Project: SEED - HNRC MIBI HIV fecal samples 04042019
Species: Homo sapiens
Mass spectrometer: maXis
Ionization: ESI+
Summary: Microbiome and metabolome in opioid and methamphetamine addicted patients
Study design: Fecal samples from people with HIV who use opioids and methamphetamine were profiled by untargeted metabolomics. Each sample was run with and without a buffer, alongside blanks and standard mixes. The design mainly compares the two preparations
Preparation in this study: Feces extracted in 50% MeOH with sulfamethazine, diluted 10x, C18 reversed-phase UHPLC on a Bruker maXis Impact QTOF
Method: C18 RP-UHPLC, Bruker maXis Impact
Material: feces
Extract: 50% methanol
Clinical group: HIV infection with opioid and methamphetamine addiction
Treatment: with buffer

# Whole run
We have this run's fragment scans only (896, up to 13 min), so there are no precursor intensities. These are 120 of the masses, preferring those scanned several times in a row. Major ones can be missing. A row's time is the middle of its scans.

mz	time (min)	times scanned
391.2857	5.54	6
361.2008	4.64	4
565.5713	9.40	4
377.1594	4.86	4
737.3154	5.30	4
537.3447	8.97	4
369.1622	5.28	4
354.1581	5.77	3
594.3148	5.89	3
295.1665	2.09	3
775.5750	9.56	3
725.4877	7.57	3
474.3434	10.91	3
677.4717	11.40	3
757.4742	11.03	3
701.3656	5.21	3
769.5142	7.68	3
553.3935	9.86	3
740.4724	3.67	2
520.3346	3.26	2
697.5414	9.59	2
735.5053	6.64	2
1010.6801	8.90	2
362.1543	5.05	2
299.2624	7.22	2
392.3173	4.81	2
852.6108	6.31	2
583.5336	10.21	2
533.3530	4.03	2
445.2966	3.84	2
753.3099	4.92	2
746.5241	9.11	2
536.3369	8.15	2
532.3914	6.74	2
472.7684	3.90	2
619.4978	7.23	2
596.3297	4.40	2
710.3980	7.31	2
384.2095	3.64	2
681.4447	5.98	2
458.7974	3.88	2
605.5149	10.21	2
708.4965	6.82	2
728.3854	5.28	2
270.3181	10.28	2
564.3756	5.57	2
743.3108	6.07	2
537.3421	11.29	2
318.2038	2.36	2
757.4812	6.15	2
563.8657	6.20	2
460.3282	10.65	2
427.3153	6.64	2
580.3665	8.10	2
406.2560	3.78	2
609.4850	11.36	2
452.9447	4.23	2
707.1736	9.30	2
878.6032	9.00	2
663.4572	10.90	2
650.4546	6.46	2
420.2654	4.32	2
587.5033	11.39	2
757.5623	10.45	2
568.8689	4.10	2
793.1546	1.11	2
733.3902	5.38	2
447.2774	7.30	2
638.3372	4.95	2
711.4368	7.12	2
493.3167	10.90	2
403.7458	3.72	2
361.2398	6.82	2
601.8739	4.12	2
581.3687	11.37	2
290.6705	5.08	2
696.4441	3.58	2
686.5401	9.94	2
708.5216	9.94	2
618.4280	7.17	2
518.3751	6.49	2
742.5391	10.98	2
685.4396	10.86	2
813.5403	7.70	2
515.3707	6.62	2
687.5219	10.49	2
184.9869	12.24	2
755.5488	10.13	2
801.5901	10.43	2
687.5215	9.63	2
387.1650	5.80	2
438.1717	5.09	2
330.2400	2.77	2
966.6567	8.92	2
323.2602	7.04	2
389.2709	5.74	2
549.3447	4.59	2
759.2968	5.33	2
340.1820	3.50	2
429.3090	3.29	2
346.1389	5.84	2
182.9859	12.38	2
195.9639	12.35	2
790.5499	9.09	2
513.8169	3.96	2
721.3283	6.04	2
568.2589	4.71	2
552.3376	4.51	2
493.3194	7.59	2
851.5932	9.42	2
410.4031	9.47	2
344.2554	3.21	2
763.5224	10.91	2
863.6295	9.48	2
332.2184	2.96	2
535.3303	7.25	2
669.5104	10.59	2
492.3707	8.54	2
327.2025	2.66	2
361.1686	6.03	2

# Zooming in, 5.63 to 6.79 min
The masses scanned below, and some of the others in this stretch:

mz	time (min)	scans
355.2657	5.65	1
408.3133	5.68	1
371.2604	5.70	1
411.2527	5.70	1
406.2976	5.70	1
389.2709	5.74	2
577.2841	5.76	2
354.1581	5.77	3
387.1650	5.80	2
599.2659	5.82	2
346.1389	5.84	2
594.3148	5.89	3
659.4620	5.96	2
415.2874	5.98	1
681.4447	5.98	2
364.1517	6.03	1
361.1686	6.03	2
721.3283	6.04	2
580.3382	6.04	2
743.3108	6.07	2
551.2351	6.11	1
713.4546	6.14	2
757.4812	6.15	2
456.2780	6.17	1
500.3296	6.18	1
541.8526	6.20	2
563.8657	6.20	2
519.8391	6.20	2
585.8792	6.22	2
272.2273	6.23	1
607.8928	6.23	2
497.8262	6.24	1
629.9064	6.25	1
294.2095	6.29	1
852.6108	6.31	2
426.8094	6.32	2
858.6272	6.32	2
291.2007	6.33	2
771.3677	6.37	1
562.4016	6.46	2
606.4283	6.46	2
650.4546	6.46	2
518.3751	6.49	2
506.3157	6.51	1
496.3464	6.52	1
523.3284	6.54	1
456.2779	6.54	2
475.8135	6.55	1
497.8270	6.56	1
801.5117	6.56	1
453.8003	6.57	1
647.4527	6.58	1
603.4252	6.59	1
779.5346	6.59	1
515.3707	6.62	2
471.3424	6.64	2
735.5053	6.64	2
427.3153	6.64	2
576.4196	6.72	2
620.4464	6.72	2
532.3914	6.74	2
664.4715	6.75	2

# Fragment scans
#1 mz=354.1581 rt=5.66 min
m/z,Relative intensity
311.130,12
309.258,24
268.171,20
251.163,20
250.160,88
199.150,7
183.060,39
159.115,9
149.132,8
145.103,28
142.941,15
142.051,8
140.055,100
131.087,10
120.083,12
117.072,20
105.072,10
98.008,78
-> Low-mass fragments fit 145.103 C11H13+, 131.087 C10H11+, 120.083 C8H10N+.

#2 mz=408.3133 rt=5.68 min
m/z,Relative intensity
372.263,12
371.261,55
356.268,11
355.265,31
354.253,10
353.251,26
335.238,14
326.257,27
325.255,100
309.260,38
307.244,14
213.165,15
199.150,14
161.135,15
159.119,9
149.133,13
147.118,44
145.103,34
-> Likely 12-Ketolithocholic acid, CC(CCC(=O)O)C1CCC2C3CCC4CC(O)CCC4(C)C3CC(=O)C12C or a close isomer (C24H38O4, [M+NH4]+). Confidence 0.86. Likely class: Steroids and steroid derivatives.
Assigned peaks: 355.265 = C24H35O2+ loss of 2 H2O + NH3 | 325.255 = C23H33O+ | 309.260 = C23H33+ | 307.244 = C23H31+ | 213.165 = C16H21+ | 199.150 = C15H19+ | 161.135 = C12H17+ | 159.119 = C12H15+ | 149.133 = C11H17+ | 147.118 = C11H15+ | 145.103 = C11H13+
Possible structures for C24H38O4 [M+NH4]+ (probability): 12-Ketolithocholic acid, CC(CCC(=O)O)C1CCC2C3CCC4CC(O)CCC4(C)C3CC(=O)C12C, p=39% | 7alpha-hydroxy-3-oxo-5beta-cholan-24-oate, CC(CCC(=O)O)C1CCC2C3C(O)CC4CC(=O)CCC4(C)C3CCC12C, p=8% | 7beta-Hydroxy-12-oxo-5beta-cholan-24-oic Acid, CC(CCC(=O)O)C1CCC2C3C(O)CC4CCCCC4(C)C3CC(=O)C12C, p=5% | CC(CCC(=O)O)C1CCC2C3CC(=O)C4CC(O)CCC4(C)C3CCC12C, p=3% | none of these, p=45%

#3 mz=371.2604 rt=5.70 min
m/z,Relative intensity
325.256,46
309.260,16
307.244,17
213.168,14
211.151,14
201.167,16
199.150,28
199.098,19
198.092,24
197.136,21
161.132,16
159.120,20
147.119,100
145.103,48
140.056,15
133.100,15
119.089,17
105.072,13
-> Ion formula C24H35O3+; adduct and structure open. Confidence 1.00. Likely class: Steroids and steroid derivatives.
Assigned peaks: 325.256 = C23H33O+ loss of CH2O2 | 309.260 = C23H33+ loss of CH2O3 | 307.244 = C23H31+ loss of CH2O2 + H2O | 211.151 = C16H19+ loss of C8H16O3 | 201.167 = C15H21+ loss of C9H14O3 | 199.150 = C15H19+ loss of C9H16O3 | 197.136 = C15H17+ loss of C9H18O3 | 147.119 = C11H15+ | 145.103 = C11H13+ | 105.072 = C8H9+

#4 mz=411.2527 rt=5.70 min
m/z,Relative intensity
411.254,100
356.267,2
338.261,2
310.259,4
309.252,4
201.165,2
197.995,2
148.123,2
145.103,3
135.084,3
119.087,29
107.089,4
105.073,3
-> [M+Na]+ of C24H36O4; best candidate, uncertain: 3,12-Diketocholanic acid, CC(CCC(=O)O)C1CCC2C3CCC4CC(=O)CCC4(C)C3CC(=O)C12C. Confidence 0.55.
Assigned peaks: 411.254 = C24H36NaO4+ (precursor) | 201.165 = C15H21+ | 145.103 = C11H13+ | 119.087 = C9H11+
Possible structures for C24H36O4 [M+Na]+ (probability): 3,12-Diketocholanic acid, CC(CCC(=O)O)C1CCC2C3CCC4CC(=O)CCC4(C)C3CC(=O)C12C, p=55% | 3,7-Diketocholanic acid, CC(CCC(=O)O)C1CCC2C3C(=O)CC4CC(=O)CCC4(C)C3CCC12C, p=11% | 3,6-Diketocholanic acid, CC(CCC(=O)O)C1CCC2C3CC(=O)C4CC(=O)CCC4(C)C3CCC12C, p=9% | none of these, p=25%

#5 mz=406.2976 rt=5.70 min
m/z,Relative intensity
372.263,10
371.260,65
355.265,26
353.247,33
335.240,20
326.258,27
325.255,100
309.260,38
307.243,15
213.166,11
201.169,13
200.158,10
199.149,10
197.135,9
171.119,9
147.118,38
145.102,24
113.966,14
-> Appears at about the same time as scan 4, and the two masses fit one molecule, C24H36O4, as [M+Na]+ there and [M+NH4]+ here. So this ion is probably C24H40NO4+.
Assigned peaks: 371.260 = C24H35O3+ loss of H2O + NH3 | 353.247 = C24H33O2+ loss of 2 H2O + NH3 | 335.240 = C24H31O+ | 325.255 = C23H33O+ | 309.260 = C23H33+ | 307.243 = C23H31+ | 213.166 = C16H21+ loss of C8H19NO4 | 199.149 = C15H19+ | 197.135 = C15H17+ | 171.119 = C13H15+ | 147.118 = C11H15+ | 145.102 = C11H13+
Possible structures (probability): 3,12-Diketocholanic acid, CC(CCC(=O)O)C1CCC2C3CCC4CC(=O)CCC4(C)C3CC(=O)C12C as [M+NH4]+, p=49% | CC(CCC(N)=O)C1CCC2C3C(O)CC4CC(O)CCC4(C)C3CC(=O)C12C as [M+H]+, p=4% | 7,12-Dioxo-5beta-cholan-24-oic acid, CC(CCC(=O)O)C1CCC2C3C(=O)CC4CCCCC4(C)C3CC(=O)C12C as [M+NH4]+, p=3% | none of these, p=44%

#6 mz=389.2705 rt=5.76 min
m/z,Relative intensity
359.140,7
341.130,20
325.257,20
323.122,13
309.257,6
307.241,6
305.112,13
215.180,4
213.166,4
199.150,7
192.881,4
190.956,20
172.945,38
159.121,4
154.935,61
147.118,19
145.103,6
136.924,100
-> Elutes with scan 4, and the two masses fit one molecule, C24H36O4, as [M+Na]+ there and [M+H]+ here. So this ion is probably C24H37O4+.

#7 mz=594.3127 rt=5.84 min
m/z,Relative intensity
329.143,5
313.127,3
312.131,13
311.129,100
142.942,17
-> Ranked ion formulas (unconfirmed): C29H49NNaO8S+ 0.11.

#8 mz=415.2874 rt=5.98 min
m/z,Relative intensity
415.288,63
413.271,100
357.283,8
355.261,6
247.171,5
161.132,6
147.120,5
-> Ion formula C24H40NaO4+; adduct and structure open. A better scan would help confirm this. Much of the strong signal is not assigned to this ion.

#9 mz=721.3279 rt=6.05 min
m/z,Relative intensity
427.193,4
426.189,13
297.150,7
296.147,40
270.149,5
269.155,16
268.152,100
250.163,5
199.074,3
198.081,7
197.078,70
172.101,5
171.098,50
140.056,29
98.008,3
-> Likely Ritonavir, CC(C)c1nc(CN(C)C(=O)NC(C(=O)NC(Cc2ccccc2)CC(O)C(Cc2ccccc2)NC(=O)OCc2cncs2)C(C)C)cs1 (C37H48N6O5S2, [M+H]+). Confidence 0.78. Likely class: Carboxylic acids and derivatives. A better scan would help confirm this.
Assigned peaks: 140.056 = C3H10NO5+
Possible structures for C37H48N6O5S2 [M+H]+ (probability): Ritonavir, CC(C)c1nc(CN(C)C(=O)NC(C(=O)NC(Cc2ccccc2)CC(O)C(Cc2ccccc2)NC(=O)OCc2cncs2)C(C)C)cs1, p=78% | CC(C)c1nc(CN(C)C(=O)NC(C(=O)NC(Cc2ccccc2)C(O)CC(Cc2ccccc2)NC(=O)OCc2cncs2)C(C)C)cs1, p=3% | none of these, p=19%

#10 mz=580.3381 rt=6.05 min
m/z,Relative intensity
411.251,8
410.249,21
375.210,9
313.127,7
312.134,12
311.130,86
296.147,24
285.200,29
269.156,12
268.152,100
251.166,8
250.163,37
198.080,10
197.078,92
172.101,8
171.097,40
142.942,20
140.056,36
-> [M+H]+ of C32H45N5O3S; a weak lead is CC(C)c1nc(CN(C)C(=O)NC(C(=O)NC(Cc2ccccc2)CC(O)C(N)Cc2ccccc2)C(C)C)cs1 or something close to it. Confidence 0.52. Likely class: Carboxylic acids and derivatives.
Assigned peaks: 311.130 = C20H15N4+ | 268.152 = C13H22N3OS+ | 197.078 = C9H13N2OS+ | 171.097 = C8H15N2S+
Possible structures for C32H45N5O3S [M+H]+ (probability): CC(C)c1nc(CN(C)C(=O)NC(C(=O)NC(Cc2ccccc2)CC(O)C(N)Cc2ccccc2)C(C)C)cs1, p=45% | none of these, p=55%

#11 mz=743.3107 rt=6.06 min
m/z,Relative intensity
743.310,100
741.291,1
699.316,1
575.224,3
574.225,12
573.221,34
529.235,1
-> Elutes with scan 9, and the two masses fit one molecule, C37H48N6O5S2, as [M+H]+ there and [M+Na]+ here. [M+Na]+ of C37H48N6O5S2; best candidate, uncertain: Ritonavir, CC(C)c1nc(CN(C)C(=O)NC(C(=O)NC(Cc2ccccc2)CC(O)C(Cc2ccccc2)NC(=O)OCc2cncs2)C(C)C)cs1. A better scan would help confirm this. Confidence 0.61.
Possible structures for C37H48N6O5S2 [M+Na]+ (probability): Ritonavir, CC(C)c1nc(CN(C)C(=O)NC(C(=O)NC(Cc2ccccc2)CC(O)C(Cc2ccccc2)NC(=O)OCc2cncs2)C(C)C)cs1, p=61% | CC(C)c1nc(CN(C)C(=O)NC(C(=O)NC(Cc2ccccc2)C(O)CC(Cc2ccccc2)NC(=O)OCc2cncs2)C(C)C)cs1, p=3% | none of these, p=36%

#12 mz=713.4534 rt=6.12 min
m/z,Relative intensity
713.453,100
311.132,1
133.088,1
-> Likely formula C36H66O12 ([M+Na]+, ion C36H66NaO12+). This ion alone may not settle the call. Confidence 0.80.
Assigned peaks: 713.453 = C36H66NaO12+ (precursor) | 311.132 = C19H19O4+ | 133.088 = C6H13O3+

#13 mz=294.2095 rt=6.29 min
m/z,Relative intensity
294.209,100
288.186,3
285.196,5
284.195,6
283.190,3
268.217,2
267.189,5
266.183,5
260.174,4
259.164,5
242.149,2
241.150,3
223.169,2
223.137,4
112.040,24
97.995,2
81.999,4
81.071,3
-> Low-mass fragments fit 81.071 C6H9+. Ranked ion formulas (unconfirmed): C17H28NO3+ 0.30.

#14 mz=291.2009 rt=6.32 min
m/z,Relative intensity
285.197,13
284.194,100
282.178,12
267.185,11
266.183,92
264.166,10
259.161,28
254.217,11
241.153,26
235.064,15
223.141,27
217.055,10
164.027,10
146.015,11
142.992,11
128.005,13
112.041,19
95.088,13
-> Neutral losses: C5H8 to 223.141. Low-mass fragments fit 95.088 C7H11+.

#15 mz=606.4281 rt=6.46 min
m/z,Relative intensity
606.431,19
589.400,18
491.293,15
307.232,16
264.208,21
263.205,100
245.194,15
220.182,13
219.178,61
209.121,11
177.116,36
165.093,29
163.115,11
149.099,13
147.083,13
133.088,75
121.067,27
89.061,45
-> Ion formula C31H60NO10+; adduct and structure open. A better scan would help confirm this. Confidence 0.96.
Assigned peaks: 606.431 = C31H60NO10+ (precursor) | 589.400 = C31H57O10+ loss of NH3 | 491.293 = C24H43O10+ loss of C7H17N | 263.205 = C17H27O2+ | 245.194 = C17H25O+ | 219.178 = C15H23O+ | 209.121 = C12H17O3+ | 165.093 = C10H13O2+ | 149.099 = C10H13O+ | 147.083 = C10H11O+ | 133.088 = C6H13O3+ | 121.067 = C8H9O+ | 89.061 = C4H9O2+

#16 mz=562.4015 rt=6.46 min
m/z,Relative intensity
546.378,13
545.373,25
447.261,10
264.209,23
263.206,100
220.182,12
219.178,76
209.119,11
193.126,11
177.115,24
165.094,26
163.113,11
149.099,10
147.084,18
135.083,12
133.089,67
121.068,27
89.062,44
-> Likely formula C29H52O9 ([M+NH4]+, ion C29H56NO9+). A better scan would help confirm this. Confidence 0.91.
Assigned peaks: 545.373 = C29H53O9+ loss of NH3 | 447.261 = C22H39O9+ loss of C7H17N | 263.206 = C17H27O2+ | 219.178 = C15H23O+ | 209.119 = C12H17O3+ | 193.126 = C12H17O2+ | 177.115 = C8H17O4+ | 163.113 = C11H15O+ | 135.083 = C9H11O+ | 133.089 = C6H13O3+ | 121.068 = C8H9O+

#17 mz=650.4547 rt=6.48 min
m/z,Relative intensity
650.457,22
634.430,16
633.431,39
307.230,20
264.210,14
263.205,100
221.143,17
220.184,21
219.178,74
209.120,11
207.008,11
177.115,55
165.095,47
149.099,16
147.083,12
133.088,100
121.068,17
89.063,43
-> [M+NH4]+ of C33H60O11; a weak lead is CCCCCCCCOc1ccc(COCCOCCOCCOCCOCCOCCOCCOCCOCCO)cc1 or something close to it. Confidence 0.51. Likely class: Benzene and substituted derivatives.
Assigned peaks: 650.457 = C33H64NO11+ (precursor) | 633.431 = C33H61O11+ loss of NH3 | 307.230 = C19H31O3+ | 263.205 = C17H27O2+ | 219.178 = C15H23O+ | 209.120 = C12H17O3+ | 177.115 = C8H17O4+ | 147.083 = C10H11O+ | 133.088 = C6H13O3+

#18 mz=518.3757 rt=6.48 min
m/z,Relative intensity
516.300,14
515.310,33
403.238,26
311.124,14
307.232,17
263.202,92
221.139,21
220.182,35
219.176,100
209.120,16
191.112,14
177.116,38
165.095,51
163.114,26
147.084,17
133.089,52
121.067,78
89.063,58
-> Ion formula probably C27H52NO8+. A better scan would help confirm this. Confidence 0.84.
Assigned peaks: 403.238 = C20H35O8+ loss of C7H17N | 263.202 = C17H27O2+ | 219.176 = C15H23O+ | 209.120 = C12H17O3+ | 163.114 = C11H15O+ | 121.067 = C8H9O+

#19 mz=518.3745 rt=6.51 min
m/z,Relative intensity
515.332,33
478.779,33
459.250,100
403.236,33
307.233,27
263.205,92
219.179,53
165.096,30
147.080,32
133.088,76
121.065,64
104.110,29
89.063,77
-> Ion formula probably C27H52NO8+. A better scan would help confirm this.

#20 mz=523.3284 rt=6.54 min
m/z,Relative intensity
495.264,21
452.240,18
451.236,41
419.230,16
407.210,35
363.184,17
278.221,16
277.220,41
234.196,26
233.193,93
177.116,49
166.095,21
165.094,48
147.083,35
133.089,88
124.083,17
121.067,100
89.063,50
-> Ion formula probably C27H48NaO8+. This ion alone may not settle the call. Confidence 0.69.
Assigned peaks: 451.236 = C22H36NaO8+ loss of C5H12 | 407.210 = C20H32NaO7+ loss of C7H16O | 363.184 = C18H28NaO6+ loss of C9H20O2 | 277.220 = C18H29O2+ | 233.193 = C16H25O+ | 165.094 = C10H13O2+ | 147.083 = C10H11O+ | 121.067 = C8H9O+

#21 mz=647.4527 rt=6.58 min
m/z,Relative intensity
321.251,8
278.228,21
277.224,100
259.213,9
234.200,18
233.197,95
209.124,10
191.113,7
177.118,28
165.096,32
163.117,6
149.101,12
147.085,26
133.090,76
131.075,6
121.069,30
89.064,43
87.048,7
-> Ion formula probably C33H63N2O10+. This ion alone may not settle the call.

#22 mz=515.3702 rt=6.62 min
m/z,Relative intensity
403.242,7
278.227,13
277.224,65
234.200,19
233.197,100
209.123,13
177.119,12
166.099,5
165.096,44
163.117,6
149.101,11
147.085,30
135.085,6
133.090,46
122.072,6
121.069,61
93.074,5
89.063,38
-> Ion formula probably C27H51N2O7+. This ion alone may not settle the call.

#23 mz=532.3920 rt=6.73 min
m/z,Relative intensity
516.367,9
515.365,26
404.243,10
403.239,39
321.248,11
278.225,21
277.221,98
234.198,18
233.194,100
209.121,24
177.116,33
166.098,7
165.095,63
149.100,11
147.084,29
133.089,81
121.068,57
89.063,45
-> Ion formula probably C28H54NO8+. A better scan would help confirm this. Confidence 0.64.
Assigned peaks: 515.365 = C28H51O8+ loss of NH3 | 403.239 = C20H35O8+ loss of C8H19N | 277.221 = C18H29O2+ | 233.194 = C16H25O+

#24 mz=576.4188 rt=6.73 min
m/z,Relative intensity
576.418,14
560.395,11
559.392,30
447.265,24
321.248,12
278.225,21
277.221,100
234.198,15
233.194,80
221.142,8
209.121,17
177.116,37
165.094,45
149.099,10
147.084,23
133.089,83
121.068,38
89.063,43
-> Ion formula C30H58NO9+; adduct and structure open. A better scan would help confirm this. Confidence 0.91.
Assigned peaks: 576.418 = C30H58NO9+ (precursor) | 559.392 = C30H55O9+ loss of NH3 | 447.265 = C22H39O9+ loss of C8H19N | 277.221 = C18H29O2+ | 233.194 = C16H25O+

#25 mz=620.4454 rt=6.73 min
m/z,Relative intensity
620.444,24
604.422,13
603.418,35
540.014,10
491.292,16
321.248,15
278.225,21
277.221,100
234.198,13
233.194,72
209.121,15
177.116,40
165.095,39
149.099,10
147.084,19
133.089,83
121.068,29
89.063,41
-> Ion formula C32H62NO10+; adduct and structure open. A better scan would help confirm this. Confidence 0.93.
Assigned peaks: 620.444 = C32H62NO10+ (precursor) | 603.418 = C32H59O10+ loss of NH3 | 491.292 = C24H43O10+ loss of C8H19N | 277.221 = C18H29O2+ | 233.194 = C16H25O+

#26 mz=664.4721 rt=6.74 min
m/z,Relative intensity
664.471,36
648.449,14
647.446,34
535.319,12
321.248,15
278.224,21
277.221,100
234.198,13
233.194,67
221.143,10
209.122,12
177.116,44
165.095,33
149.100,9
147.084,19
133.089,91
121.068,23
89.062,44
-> Ion formula C34H66NO11+; adduct and structure open. A better scan would help confirm this. Confidence 0.93.
Assigned peaks: 664.471 = C34H66NO11+ (precursor) | 647.446 = C34H63O11+ loss of NH3 | 535.319 = C26H47O11+ loss of C8H19N | 277.221 = C18H29O2+ | 233.194 = C16H25O+

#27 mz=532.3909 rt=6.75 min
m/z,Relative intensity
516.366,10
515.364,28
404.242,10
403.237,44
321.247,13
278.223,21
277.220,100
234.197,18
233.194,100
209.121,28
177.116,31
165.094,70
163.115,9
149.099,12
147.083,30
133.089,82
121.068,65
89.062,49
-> Ion formula probably C28H54NO8+. A better scan would help confirm this. Confidence 0.82.
Assigned peaks: 515.364 = C28H51O8+ loss of NH3 | 403.237 = C20H35O8+ loss of C8H19N | 277.220 = C18H29O2+ | 233.194 = C16H25O+ | 209.121 = C12H17O3+ | 165.094 = C10H13O2+ | 149.099 = C10H13O+

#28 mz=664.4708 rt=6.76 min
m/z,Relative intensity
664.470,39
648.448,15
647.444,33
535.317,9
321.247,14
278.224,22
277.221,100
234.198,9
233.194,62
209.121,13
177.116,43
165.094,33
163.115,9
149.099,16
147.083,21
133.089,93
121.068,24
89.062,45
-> Ion formula C34H66NO11+; adduct and structure open. Confidence 0.97.
Assigned peaks: 664.470 = C34H66NO11+ (precursor) | 647.444 = C34H63O11+ loss of NH3 | 535.317 = C26H47O11+ loss of C8H19N | 321.247 = C20H33O3+ | 277.221 = C18H29O2+ | 233.194 = C16H25O+ | 209.121 = C12H17O3+ | 165.094 = C10H13O2+ | 163.115 = C11H15O+ | 147.083 = C10H11O+ | 133.089 = C6H13O3+ | 121.068 = C8H9O+

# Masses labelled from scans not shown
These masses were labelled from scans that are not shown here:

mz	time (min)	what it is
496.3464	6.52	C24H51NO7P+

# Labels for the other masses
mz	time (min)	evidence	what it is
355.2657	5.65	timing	probably [M+H-2H2O]+ of the molecule that gives 408.3133 (likely 12-Ketolithocholic acid or an isomer)
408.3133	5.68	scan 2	likely 12-Ketolithocholic acid or an isomer, C24H38O4 [M+NH4]+
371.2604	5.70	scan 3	C24H35O3+
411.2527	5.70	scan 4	tentatively 3,12-Diketocholanic acid, C24H36O4 [M+Na]+
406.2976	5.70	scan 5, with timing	probably [M+NH4]+ of the molecule that gives 411.2527 (tentatively 3,12-Diketocholanic acid)
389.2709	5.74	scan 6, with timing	probably [M+H]+ of the molecule that gives 411.2527 (tentatively 3,12-Diketocholanic acid)
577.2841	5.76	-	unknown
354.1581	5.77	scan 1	unknown
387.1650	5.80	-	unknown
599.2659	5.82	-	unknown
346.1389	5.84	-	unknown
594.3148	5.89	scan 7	unknown
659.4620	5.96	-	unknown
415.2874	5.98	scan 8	probably C24H40NaO4+ (the spectrum may be mixed)
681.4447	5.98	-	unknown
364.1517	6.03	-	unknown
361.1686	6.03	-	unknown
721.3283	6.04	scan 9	likely Ritonavir, C37H48N6O5S2 [M+H]+
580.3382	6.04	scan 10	tentatively CC(C)c1nc(CN(C)C(=O)NC(C(=O)NC(Cc2ccccc2)CC(O)C(N)Cc2ccccc2)C(C)C)cs1 or an isomer, C32H45N5O3S [M+H]+
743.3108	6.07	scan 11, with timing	probably [M+Na]+ of the molecule that gives 721.3283 (likely Ritonavir)
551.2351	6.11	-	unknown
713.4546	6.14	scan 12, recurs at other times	probably C36H66O12 [M+Na]+ (perhaps background, or a peak's tail)
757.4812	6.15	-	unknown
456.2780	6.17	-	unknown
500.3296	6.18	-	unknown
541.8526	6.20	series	likely an ethoxylated polymer, one of a series 44.026 Da apart in neutral mass
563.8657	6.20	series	likely an ethoxylated polymer, one of a series 44.026 Da apart in neutral mass
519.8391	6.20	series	likely an ethoxylated polymer, one of a series 44.026 Da apart in neutral mass
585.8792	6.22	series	likely an ethoxylated polymer, one of a series 44.026 Da apart in neutral mass
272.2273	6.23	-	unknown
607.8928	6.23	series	likely an ethoxylated polymer, one of a series 44.026 Da apart in neutral mass
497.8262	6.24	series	likely an ethoxylated polymer, one of a series 44.026 Da apart in neutral mass
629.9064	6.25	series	likely an ethoxylated polymer, one of a series 44.026 Da apart in neutral mass
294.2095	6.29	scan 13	unknown
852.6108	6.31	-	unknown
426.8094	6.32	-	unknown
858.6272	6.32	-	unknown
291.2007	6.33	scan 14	unknown
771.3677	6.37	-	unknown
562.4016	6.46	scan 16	probably C29H52O9 [M+NH4]+
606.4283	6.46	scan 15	probably C31H60NO10+
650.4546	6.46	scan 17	tentatively CCCCCCCCOc1ccc(COCCOCCOCCOCCOCCOCCOCCOCCOCCO)cc1 or an isomer, C33H60O11 [M+NH4]+, usually a lab contaminant
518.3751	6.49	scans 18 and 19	tentatively C27H52NO8+
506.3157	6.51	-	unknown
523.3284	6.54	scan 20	tentatively C27H48NaO8+
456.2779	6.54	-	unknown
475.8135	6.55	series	likely an ethoxylated polymer, one of a series 44.026 Da apart in neutral mass
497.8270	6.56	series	likely an ethoxylated polymer, one of a series 44.026 Da apart in neutral mass
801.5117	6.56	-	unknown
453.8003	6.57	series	likely an ethoxylated polymer, one of a series 44.026 Da apart in neutral mass
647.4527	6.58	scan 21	tentatively C33H63N2O10+
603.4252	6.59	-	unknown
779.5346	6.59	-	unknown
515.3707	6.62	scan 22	tentatively C27H51N2O7+
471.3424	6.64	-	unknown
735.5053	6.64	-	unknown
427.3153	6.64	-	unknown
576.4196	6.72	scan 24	probably C30H58NO9+, in a PEG-type series, so probably a contaminant
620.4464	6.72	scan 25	probably C32H62NO10+, in a PEG-type series, so probably a contaminant
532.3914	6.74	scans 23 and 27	tentatively C28H54NO8+, in a PEG-type series, so probably a contaminant
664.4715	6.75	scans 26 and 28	probably C34H66NO11+, in a PEG-type series, so probably a contaminant

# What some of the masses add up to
- At 5.68 min, 2 masses probably come from one molecule, likely 12-Ketolithocholic acid or an isomer (C24H38O4): 408.3133 [M+NH4]+ and 355.2657 [M+H-2H2O]+.
- At 5.70 min, 3 masses probably come from one molecule, tentatively 3,12-Diketocholanic acid (C24H36O4): 411.2527 [M+Na]+, 389.2709 [M+H]+ and 406.2976 [M+NH4]+.
- At 6.04 min, 2 masses probably come from one molecule, likely Ritonavir (C37H48N6O5S2): 721.3283 [M+H]+ and 743.3108 [M+Na]+.